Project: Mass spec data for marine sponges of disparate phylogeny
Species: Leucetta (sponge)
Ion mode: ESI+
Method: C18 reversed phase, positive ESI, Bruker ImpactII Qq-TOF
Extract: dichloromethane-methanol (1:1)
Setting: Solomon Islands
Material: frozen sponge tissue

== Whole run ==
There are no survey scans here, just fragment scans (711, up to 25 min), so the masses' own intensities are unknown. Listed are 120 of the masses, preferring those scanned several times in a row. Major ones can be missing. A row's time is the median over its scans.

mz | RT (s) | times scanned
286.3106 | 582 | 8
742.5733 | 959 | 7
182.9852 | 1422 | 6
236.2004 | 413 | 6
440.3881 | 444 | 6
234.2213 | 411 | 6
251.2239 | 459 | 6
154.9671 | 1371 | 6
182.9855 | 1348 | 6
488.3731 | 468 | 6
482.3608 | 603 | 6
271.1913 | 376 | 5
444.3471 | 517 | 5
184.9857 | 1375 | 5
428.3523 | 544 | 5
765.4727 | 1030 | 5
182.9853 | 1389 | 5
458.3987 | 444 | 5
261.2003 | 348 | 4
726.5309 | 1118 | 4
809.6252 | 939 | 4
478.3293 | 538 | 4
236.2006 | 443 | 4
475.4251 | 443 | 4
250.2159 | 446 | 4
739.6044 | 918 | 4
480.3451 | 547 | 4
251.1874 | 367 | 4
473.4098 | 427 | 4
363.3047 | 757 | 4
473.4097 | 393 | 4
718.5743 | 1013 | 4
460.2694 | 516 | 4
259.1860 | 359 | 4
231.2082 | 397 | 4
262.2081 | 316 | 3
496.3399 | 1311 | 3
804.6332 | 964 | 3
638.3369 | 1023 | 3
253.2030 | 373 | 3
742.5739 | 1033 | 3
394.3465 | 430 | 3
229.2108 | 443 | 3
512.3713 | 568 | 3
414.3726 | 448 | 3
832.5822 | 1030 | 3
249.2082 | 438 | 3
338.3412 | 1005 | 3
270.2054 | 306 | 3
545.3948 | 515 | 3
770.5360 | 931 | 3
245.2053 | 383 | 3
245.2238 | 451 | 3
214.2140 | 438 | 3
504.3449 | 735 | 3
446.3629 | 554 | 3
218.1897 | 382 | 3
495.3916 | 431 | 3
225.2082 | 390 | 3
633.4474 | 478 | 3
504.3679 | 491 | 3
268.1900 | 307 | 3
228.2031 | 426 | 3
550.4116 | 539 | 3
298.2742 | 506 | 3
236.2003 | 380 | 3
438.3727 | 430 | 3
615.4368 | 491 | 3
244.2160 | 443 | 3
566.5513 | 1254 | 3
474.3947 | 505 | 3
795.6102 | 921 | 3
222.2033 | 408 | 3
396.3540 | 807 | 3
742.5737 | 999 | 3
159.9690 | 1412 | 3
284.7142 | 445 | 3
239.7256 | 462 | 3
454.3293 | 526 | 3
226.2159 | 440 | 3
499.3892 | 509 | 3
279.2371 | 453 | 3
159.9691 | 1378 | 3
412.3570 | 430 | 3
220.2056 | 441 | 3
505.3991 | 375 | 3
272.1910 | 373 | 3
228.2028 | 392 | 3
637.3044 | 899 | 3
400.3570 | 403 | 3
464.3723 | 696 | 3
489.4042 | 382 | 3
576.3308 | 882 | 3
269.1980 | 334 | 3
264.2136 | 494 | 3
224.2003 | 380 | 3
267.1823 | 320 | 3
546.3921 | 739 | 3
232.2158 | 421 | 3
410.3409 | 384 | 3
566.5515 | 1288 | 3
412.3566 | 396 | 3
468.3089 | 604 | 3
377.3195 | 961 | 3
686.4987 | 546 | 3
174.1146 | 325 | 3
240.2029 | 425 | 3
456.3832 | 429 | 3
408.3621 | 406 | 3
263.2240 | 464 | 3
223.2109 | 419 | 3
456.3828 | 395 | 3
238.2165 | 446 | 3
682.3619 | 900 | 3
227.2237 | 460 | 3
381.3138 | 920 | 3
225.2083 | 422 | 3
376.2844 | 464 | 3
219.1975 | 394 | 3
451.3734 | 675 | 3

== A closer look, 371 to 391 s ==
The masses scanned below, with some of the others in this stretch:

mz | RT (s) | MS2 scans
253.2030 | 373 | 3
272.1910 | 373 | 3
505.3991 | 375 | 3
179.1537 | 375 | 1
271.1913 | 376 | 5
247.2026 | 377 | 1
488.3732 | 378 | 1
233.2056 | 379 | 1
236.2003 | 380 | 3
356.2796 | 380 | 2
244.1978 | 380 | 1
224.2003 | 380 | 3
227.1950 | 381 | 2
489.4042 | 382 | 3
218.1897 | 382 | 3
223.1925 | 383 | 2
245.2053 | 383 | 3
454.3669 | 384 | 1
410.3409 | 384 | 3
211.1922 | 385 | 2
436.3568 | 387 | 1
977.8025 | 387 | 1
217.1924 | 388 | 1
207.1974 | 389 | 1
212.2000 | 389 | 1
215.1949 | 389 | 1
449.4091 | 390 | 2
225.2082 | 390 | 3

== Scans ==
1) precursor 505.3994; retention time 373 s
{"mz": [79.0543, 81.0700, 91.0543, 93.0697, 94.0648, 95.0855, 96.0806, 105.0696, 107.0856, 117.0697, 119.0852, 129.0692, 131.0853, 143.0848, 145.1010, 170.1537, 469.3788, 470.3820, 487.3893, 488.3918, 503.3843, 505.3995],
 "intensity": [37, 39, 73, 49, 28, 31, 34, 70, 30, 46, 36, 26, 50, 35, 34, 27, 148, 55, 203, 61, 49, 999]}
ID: Best ion formula, uncertain: C30H53N2O4+. Estimated probability 0.81.
Peak formulas, by exact mass: 79.0543 = C6H7+ | 81.0700 = C6H9+ | 91.0543 = C7H7+ | 93.0697 = C7H9+ | 94.0648 = C6H8N+ | 95.0855 = C7H11+ | 96.0806 = C6H10N+ | 105.0696 = C8H9+ | 107.0856 = C8H11+ | 117.0697 = C9H9+ | 119.0852 = C9H11+ | 129.0692 = C10H9+ | 143.0848 = C11H11+ | 170.1537 = C10H20NO+ | 469.3788 = C30H49N2O2+ | 487.3893 = C30H51N2O3+ | 505.3995 = C30H53N2O4+ precursor

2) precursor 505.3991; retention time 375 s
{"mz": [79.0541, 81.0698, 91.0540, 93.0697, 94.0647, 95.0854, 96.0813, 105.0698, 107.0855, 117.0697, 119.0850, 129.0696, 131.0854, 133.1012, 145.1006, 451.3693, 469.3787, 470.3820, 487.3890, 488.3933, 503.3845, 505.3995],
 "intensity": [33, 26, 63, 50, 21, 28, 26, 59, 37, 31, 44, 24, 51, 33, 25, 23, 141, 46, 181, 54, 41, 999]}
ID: Best ion formula, uncertain: C30H53N2O4+. Estimated probability 0.79.
Peak formulas, by exact mass: 79.0541 = C6H7+ | 81.0698 = C6H9+ | 91.0540 = C7H7+ | 93.0697 = C7H9+ | 94.0647 = C6H8N+ | 95.0854 = C7H11+ | 96.0813 = C6H10N+ | 105.0698 = C8H9+ | 107.0855 = C8H11+ | 117.0697 = C9H9+ | 119.0850 = C9H11+ | 129.0696 = C10H9+ | 451.3693 = C30H47N2O+ | 469.3787 = C30H49N2O2+ | 487.3890 = C30H51N2O3+ | 505.3995 = C30H53N2O4+ precursor

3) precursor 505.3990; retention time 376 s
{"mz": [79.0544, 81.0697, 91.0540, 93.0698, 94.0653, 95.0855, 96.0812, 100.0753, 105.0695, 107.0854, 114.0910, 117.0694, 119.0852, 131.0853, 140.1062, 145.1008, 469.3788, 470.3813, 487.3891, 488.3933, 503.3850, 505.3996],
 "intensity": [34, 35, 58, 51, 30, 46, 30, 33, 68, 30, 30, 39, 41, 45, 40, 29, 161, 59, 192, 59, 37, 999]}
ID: Best ion formula, uncertain: C30H53N2O4+. Estimated probability 0.53.
Peak formulas, by exact mass: 79.0544 = C6H7+ | 81.0697 = C6H9+ | 91.0540 = C7H7+ | 93.0698 = C7H9+ | 94.0653 = C6H8N+ | 95.0855 = C7H11+ | 96.0812 = C6H10N+ | 100.0753 = C5H10NO+ | 105.0695 = C8H9+ | 107.0854 = C8H11+ | 114.0910 = C6H12NO+ | 117.0694 = C9H9+ | 119.0852 = C9H11+ | 140.1062 = C8H14NO+ | 469.3788 = C30H49N2O2+ | 487.3891 = C30H51N2O3+ | 505.3996 = C30H53N2O4+ precursor

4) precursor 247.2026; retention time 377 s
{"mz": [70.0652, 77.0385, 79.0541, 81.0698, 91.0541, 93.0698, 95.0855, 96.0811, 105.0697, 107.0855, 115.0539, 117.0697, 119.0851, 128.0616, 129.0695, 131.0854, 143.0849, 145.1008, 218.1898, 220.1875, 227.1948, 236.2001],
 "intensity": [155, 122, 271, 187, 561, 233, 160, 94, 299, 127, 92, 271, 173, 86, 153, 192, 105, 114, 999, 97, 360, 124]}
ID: Small ions: 95.0855 C7H11+, 81.0698 C6H9+, 70.0652 C4H8N+. Formula: undetermined. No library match.

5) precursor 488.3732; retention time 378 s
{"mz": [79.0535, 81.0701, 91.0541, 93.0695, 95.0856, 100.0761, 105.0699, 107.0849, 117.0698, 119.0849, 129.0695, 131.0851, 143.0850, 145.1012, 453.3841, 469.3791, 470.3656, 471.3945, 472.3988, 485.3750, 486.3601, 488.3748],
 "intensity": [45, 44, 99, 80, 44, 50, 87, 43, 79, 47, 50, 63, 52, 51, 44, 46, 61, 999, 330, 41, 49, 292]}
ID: Best ion formula, uncertain: C30H50NO4+. Some main peaks are unassigned, so the spectrum may be mixed.

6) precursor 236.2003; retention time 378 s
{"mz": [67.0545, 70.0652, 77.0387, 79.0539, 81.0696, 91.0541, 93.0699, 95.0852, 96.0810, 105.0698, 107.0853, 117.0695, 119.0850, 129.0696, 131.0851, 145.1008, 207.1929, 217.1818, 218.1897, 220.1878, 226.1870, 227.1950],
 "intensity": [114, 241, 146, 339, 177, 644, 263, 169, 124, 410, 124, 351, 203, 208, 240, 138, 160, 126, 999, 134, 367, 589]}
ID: The ion is C15H26NO+. Estimated probability 0.99.
Peak formulas, by exact mass: 67.0545 = C5H7+ | 70.0652 = C4H8N+ | 77.0387 = C6H5+ | 79.0539 = C6H7+ | 81.0696 = C6H9+ | 91.0541 = C7H7+ | 93.0699 = C7H9+ | 95.0852 = C7H11+ | 96.0810 = C6H10N+ | 105.0698 = C8H9+ | 107.0853 = C8H11+ | 117.0695 = C9H9+ | 119.0850 = C9H11+ | 129.0696 = C10H9+ | 218.1897 = C15H24N+

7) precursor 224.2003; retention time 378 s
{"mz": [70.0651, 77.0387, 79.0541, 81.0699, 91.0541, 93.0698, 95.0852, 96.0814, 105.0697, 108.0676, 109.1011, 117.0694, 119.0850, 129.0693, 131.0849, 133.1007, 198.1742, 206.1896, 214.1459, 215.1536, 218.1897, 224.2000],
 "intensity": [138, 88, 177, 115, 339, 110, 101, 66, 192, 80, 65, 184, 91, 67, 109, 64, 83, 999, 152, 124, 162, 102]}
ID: The ion is C14H26NO+. Estimated probability 0.97.
Peak formulas, by exact mass: 70.0651 = C4H8N+ | 77.0387 = C6H5+ | 79.0541 = C6H7+ | 81.0699 = C6H9+ | 91.0541 = C7H7+ | 93.0698 = C7H9+ | 95.0852 = C7H11+ | 96.0814 = C6H10N+ | 105.0697 = C8H9+ | 109.1011 = C8H13+ | 117.0694 = C9H9+ | 119.0850 = C9H11+ | 206.1896 = C14H24N+ | 224.2000 = C14H26NO+ precursor

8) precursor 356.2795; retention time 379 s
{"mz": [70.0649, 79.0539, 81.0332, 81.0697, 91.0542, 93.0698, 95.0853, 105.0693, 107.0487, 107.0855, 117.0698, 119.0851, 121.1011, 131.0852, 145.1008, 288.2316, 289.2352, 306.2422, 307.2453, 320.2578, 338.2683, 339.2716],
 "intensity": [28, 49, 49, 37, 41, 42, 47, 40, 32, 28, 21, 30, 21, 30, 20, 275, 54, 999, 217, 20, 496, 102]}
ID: Ion C20H38NO4+, likely [M+H]+ of C20H37NO4; structure open. Estimated probability 0.98.
Peak formulas, by exact mass: 79.0539 = C6H7+ | 81.0332 = C5H5O+ | 91.0542 = C7H7+ | 93.0698 = C7H9+ | 95.0853 = C7H11+ | 105.0693 = C8H9+ | 288.2316 = C19H30NO+ | 306.2422 = C19H32NO2+ | 338.2683 = C20H36NO3+

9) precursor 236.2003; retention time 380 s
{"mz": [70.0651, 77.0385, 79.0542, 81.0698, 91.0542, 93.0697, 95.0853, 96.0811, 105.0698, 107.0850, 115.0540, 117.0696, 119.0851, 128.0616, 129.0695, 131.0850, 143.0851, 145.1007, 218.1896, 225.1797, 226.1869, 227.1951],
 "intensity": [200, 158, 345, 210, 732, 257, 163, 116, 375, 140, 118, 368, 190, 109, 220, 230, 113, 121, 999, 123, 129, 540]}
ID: The ion is C15H26NO+. Estimated probability 0.99.
Peak formulas, by exact mass: 70.0651 = C4H8N+ | 77.0385 = C6H5+ | 79.0542 = C6H7+ | 81.0698 = C6H9+ | 91.0542 = C7H7+ | 93.0697 = C7H9+ | 95.0853 = C7H11+ | 96.0811 = C6H10N+ | 105.0698 = C8H9+ | 107.0850 = C8H11+ | 115.0540 = C9H7+ | 117.0696 = C9H9+ | 119.0851 = C9H11+ | 129.0695 = C10H9+ | 218.1896 = C15H24N+

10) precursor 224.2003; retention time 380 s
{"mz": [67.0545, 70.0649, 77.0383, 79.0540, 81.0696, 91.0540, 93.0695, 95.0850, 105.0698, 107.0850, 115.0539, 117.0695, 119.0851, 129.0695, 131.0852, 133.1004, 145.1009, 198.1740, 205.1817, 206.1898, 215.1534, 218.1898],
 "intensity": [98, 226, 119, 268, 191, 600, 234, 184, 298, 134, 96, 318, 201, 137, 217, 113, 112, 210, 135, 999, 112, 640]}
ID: The ion is C14H26NO+. Estimated probability 0.97.
Peak formulas, by exact mass: 67.0545 = C5H7+ | 70.0649 = C4H8N+ | 77.0383 = C6H5+ | 79.0540 = C6H7+ | 81.0696 = C6H9+ | 91.0540 = C7H7+ | 93.0695 = C7H9+ | 95.0850 = C7H11+ | 105.0698 = C8H9+ | 107.0850 = C8H11+ | 117.0695 = C9H9+ | 119.0851 = C9H11+ | 206.1898 = C14H24N+

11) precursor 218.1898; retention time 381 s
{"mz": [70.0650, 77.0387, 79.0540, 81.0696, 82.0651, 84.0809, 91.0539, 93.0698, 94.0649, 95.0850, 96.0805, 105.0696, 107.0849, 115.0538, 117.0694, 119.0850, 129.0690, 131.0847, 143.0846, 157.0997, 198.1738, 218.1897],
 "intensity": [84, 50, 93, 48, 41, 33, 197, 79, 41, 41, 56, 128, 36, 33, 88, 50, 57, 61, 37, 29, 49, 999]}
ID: Best ion formula, uncertain: C15H24N+. Estimated probability 0.79.
Peak formulas, by exact mass: 70.0650 = C4H8N+ | 77.0387 = C6H5+ | 79.0540 = C6H7+ | 81.0696 = C6H9+ | 82.0651 = C5H8N+ | 84.0809 = C5H10N+ | 91.0539 = C7H7+ | 93.0698 = C7H9+ | 94.0649 = C6H8N+ | 95.0850 = C7H11+ | 96.0805 = C6H10N+ | 105.0696 = C8H9+ | 107.0849 = C8H11+ | 115.0538 = C9H7+ | 117.0694 = C9H9+ | 119.0850 = C9H11+ | 218.1897 = C15H24N+ precursor

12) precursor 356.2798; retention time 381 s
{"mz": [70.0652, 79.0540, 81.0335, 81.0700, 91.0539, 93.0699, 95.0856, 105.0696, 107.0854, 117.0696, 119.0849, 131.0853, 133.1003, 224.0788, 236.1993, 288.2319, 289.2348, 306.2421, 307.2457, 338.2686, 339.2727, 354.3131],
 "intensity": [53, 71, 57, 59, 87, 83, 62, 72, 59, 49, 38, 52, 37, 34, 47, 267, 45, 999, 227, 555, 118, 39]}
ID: Ion C20H38NO4+, likely [M+H]+ of C20H37NO4; structure open. Estimated probability 0.98.
Peak formulas, by exact mass: 70.0652 = C4H8N+ | 79.0540 = C6H7+ | 81.0335 = C5H5O+ | 81.0700 = C6H9+ | 91.0539 = C7H7+ | 93.0699 = C7H9+ | 95.0856 = C7H11+ | 105.0696 = C8H9+ | 107.0854 = C8H11+ | 117.0696 = C9H9+ | 236.1993 = C15H26NO+ | 288.2319 = C19H30NO+ | 306.2421 = C19H32NO2+ | 338.2686 = C20H36NO3+

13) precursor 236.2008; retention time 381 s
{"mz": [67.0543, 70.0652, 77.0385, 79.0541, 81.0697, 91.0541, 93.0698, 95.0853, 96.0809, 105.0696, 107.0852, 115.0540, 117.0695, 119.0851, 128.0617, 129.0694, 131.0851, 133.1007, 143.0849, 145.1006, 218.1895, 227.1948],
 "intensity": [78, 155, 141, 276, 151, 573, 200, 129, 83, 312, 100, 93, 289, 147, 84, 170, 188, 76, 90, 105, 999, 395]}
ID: The ion is C15H26NO+. Estimated probability 0.99.
Peak formulas, by exact mass: 67.0543 = C5H7+ | 70.0652 = C4H8N+ | 77.0385 = C6H5+ | 79.0541 = C6H7+ | 81.0697 = C6H9+ | 91.0541 = C7H7+ | 93.0698 = C7H9+ | 95.0853 = C7H11+ | 96.0809 = C6H10N+ | 105.0696 = C8H9+ | 107.0852 = C8H11+ | 115.0540 = C9H7+ | 117.0695 = C9H9+ | 119.0851 = C9H11+ | 129.0694 = C10H9+ | 218.1895 = C15H24N+

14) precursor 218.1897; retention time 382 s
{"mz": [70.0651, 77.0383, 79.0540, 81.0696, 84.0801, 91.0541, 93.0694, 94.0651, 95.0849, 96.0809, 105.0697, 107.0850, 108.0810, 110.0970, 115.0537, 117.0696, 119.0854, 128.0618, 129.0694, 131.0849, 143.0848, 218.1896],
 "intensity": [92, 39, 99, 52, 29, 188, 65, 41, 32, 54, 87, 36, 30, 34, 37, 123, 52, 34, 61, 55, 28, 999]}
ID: Best ion formula, uncertain: C15H24N+. Estimated probability 0.79.
Peak formulas, by exact mass: 70.0651 = C4H8N+ | 77.0383 = C6H5+ | 79.0540 = C6H7+ | 81.0696 = C6H9+ | 84.0801 = C5H10N+ | 91.0541 = C7H7+ | 93.0694 = C7H9+ | 94.0651 = C6H8N+ | 95.0849 = C7H11+ | 96.0809 = C6H10N+ | 105.0697 = C8H9+ | 107.0850 = C8H11+ | 108.0810 = C7H10N+ | 110.0970 = C7H12N+ | 115.0537 = C9H7+ | 117.0696 = C9H9+ | 119.0854 = C9H11+ | 218.1896 = C15H24N+ precursor

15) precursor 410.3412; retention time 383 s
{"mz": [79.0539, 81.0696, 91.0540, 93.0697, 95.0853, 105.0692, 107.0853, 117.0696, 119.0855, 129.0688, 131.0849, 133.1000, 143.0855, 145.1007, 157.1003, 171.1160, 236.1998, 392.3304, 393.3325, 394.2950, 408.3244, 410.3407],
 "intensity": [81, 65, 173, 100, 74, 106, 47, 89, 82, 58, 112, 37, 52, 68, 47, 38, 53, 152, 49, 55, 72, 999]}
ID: Best ion formula, uncertain: C28H44NO+. Estimated probability 0.70.
Peak formulas, by exact mass: 79.0539 = C6H7+ | 81.0696 = C6H9+ | 91.0540 = C7H7+ | 93.0697 = C7H9+ | 95.0853 = C7H11+ | 105.0692 = C8H9+ | 107.0853 = C8H11+ | 117.0696 = C9H9+ | 119.0855 = C9H11+ | 129.0688 = C10H9+ | 143.0855 = C11H11+ | 157.1003 = C12H13+ | 171.1160 = C13H15+ | 236.1998 = C15H26NO+ | 392.3304 = C28H42N+ | 410.3407 = C28H44NO+ precursor

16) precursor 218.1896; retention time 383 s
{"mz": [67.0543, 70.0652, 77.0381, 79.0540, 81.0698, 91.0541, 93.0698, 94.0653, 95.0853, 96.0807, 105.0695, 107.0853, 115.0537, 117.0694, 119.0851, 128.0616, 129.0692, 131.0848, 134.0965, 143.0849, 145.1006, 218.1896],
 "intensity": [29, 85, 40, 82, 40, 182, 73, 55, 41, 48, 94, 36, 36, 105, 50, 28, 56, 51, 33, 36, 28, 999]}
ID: Best ion formula, uncertain: C15H24N+. Estimated probability 0.79.
Peak formulas, by exact mass: 67.0543 = C5H7+ | 70.0652 = C4H8N+ | 77.0381 = C6H5+ | 79.0540 = C6H7+ | 81.0698 = C6H9+ | 91.0541 = C7H7+ | 93.0698 = C7H9+ | 94.0653 = C6H8N+ | 95.0853 = C7H11+ | 96.0807 = C6H10N+ | 105.0695 = C8H9+ | 107.0853 = C8H11+ | 115.0537 = C9H7+ | 117.0694 = C9H9+ | 119.0851 = C9H11+ | 134.0965 = C9H12N+ | 218.1896 = C15H24N+ precursor

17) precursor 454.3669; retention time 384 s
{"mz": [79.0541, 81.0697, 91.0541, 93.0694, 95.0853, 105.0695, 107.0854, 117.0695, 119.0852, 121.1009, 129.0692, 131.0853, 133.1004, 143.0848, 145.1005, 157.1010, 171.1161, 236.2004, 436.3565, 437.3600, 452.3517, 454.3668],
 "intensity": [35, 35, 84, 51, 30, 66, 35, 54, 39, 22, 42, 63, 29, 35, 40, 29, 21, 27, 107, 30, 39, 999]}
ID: The ion is C30H48NO2+. Estimated probability 0.99.
Candidates for C30H47NO2 [M+H]+, with the chance of each: CCCCCC1CC2C3NCCCC3CC34C(O)C5C=CC6CC5(C)CC(O)(C6)C3CC24C1 14% | CCCCC(C)CC(O)C=CC1C(O)CC2C=C(CCCCCNCc3ccccc3)CC21 3% | none of these 83%
Peak formulas, by exact mass: 79.0541 = C6H7+ | 81.0697 = C6H9+ | 91.0541 = C7H7+ | 93.0694 = C7H9+ | 95.0853 = C7H11+ | 105.0695 = C8H9+ | 107.0854 = C8H11+ | 117.0695 = C9H9+ | 119.0852 = C9H11+ | 129.0692 = C10H9+ | 143.0848 = C11H11+ | 157.1010 = C12H13+ | 171.1161 = C13H15+ | 236.2004 = C15H26NO+ | 436.3565 = C30H46NO+ | 454.3668 = C30H48NO2+ precursor

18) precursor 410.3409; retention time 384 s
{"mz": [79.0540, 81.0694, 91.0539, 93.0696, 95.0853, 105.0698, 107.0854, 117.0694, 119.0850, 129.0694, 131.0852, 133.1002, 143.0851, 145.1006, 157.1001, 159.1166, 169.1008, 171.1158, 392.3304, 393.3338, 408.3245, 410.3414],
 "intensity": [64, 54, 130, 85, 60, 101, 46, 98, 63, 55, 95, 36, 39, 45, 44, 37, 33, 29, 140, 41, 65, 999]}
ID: Best ion formula, uncertain: C28H44NO+. Estimated probability 0.70.
Peak formulas, by exact mass: 79.0540 = C6H7+ | 81.0694 = C6H9+ | 91.0539 = C7H7+ | 93.0696 = C7H9+ | 95.0853 = C7H11+ | 105.0698 = C8H9+ | 107.0854 = C8H11+ | 117.0694 = C9H9+ | 119.0850 = C9H11+ | 129.0694 = C10H9+ | 143.0851 = C11H11+ | 157.1001 = C12H13+ | 159.1166 = C12H15+ | 169.1008 = C13H13+ | 171.1158 = C13H15+ | 392.3304 = C28H42N+ | 410.3414 = C28H44NO+ precursor

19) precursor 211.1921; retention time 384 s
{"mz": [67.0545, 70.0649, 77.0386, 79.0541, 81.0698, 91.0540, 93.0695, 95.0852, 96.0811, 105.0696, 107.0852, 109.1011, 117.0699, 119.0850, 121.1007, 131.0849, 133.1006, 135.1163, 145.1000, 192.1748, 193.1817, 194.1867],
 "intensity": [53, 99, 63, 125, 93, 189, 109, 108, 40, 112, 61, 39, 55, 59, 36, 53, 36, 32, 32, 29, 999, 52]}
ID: Mass differences fit H2O to 193.1817. Small ions: 70.0649 C4H8N+. Formula: undetermined. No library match.

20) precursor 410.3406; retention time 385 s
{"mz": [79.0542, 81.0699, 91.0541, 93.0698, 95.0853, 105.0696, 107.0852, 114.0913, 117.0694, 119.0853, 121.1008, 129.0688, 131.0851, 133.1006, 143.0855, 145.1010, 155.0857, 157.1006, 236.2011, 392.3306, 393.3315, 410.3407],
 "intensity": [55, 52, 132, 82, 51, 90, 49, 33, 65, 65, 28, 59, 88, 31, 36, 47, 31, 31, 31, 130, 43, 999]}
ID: Best ion formula, uncertain: C28H44NO+. Estimated probability 0.70.
Peak formulas, by exact mass: 79.0542 = C6H7+ | 81.0699 = C6H9+ | 91.0541 = C7H7+ | 93.0698 = C7H9+ | 95.0853 = C7H11+ | 105.0696 = C8H9+ | 107.0852 = C8H11+ | 114.0913 = C6H12NO+ | 117.0694 = C9H9+ | 119.0853 = C9H11+ | 129.0688 = C10H9+ | 143.0855 = C11H11+ | 155.0857 = C12H11+ | 157.1006 = C12H13+ | 236.2011 = C15H26NO+ | 392.3306 = C28H42N+ | 410.3407 = C28H44NO+ precursor

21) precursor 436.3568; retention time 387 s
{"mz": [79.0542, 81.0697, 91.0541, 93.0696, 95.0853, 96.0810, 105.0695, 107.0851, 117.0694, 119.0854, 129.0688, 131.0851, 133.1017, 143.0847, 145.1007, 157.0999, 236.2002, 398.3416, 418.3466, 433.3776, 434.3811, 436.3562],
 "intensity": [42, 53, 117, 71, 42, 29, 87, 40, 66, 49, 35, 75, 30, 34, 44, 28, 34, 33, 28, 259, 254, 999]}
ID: The ion is C30H46NO+. This ion alone may not settle the call. Estimated probability 0.92.
Peak formulas, by exact mass: 79.0542 = C6H7+ | 81.0697 = C6H9+ | 91.0541 = C7H7+ | 93.0696 = C7H9+ | 95.0853 = C7H11+ | 96.0810 = C6H10N+ | 105.0695 = C8H9+ | 107.0851 = C8H11+ | 117.0694 = C9H9+ | 119.0854 = C9H11+ | 129.0688 = C10H9+ | 143.0847 = C11H11+ | 157.0999 = C12H13+ | 236.2002 = C15H26NO+ | 398.3416 = C27H44NO+ | 418.3466 = C30H44N+ | 436.3562 = C30H46NO+ precursor

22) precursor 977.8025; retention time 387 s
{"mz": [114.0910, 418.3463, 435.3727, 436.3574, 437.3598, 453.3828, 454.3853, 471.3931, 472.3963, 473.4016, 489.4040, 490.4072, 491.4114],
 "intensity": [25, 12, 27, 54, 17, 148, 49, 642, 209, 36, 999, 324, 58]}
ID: Best ion formula, uncertain: C60H105N4O6+. This ion alone may not settle the call. Estimated probability 0.59.
Peak formulas, by exact mass: 436.3574 = C30H46NO+

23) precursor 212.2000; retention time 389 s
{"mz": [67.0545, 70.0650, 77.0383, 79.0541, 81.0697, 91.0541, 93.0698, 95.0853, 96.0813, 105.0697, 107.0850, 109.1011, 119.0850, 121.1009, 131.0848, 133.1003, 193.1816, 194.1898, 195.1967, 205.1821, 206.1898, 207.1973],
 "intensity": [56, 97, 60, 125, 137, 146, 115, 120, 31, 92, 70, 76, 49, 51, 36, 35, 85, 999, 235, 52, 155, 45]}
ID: Ion C13H26NO+, likely [M+H]+ of C13H25NO; structure open. Estimated probability 0.77.
Candidates for C13H25NO [M+H]+, with the chance of each: CC(CN)C1CCC2C(O)CCCC12C 11% | none of these 89%
Peak formulas, by exact mass: 67.0545 = C5H7+ | 70.0650 = C4H8N+ | 77.0383 = C6H5+ | 79.0541 = C6H7+ | 81.0697 = C6H9+ | 91.0541 = C7H7+ | 93.0698 = C7H9+ | 95.0853 = C7H11+ | 105.0697 = C8H9+ | 107.0850 = C8H11+ | 109.1011 = C8H13+ | 194.1898 = C13H24N+

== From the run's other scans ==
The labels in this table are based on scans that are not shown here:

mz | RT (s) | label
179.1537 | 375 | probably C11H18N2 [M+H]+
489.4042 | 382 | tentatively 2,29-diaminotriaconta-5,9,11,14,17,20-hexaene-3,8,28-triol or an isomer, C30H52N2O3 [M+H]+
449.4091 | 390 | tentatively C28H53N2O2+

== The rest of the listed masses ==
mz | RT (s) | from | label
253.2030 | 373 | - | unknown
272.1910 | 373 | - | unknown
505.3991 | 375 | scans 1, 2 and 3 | tentatively C30H53N2O4+
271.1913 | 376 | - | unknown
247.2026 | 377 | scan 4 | unknown
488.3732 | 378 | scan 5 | tentatively C30H50NO4+ (the spectrum may be mixed)
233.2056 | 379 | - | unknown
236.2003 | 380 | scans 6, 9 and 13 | C15H26NO+
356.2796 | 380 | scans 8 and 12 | probably C20H37NO4 [M+H]+
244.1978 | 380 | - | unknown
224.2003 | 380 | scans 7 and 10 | C14H26NO+
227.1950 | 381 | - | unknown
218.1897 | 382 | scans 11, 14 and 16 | tentatively C15H24N+
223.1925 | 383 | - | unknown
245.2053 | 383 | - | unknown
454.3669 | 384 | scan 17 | C30H48NO2+
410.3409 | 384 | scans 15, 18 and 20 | tentatively C28H44NO+
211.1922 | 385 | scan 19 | unknown
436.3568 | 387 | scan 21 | probably C30H46NO+
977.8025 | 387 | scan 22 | tentatively C60H105N4O6+
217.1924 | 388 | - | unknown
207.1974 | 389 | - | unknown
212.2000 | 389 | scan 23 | probably C13H25NO [M+H]+
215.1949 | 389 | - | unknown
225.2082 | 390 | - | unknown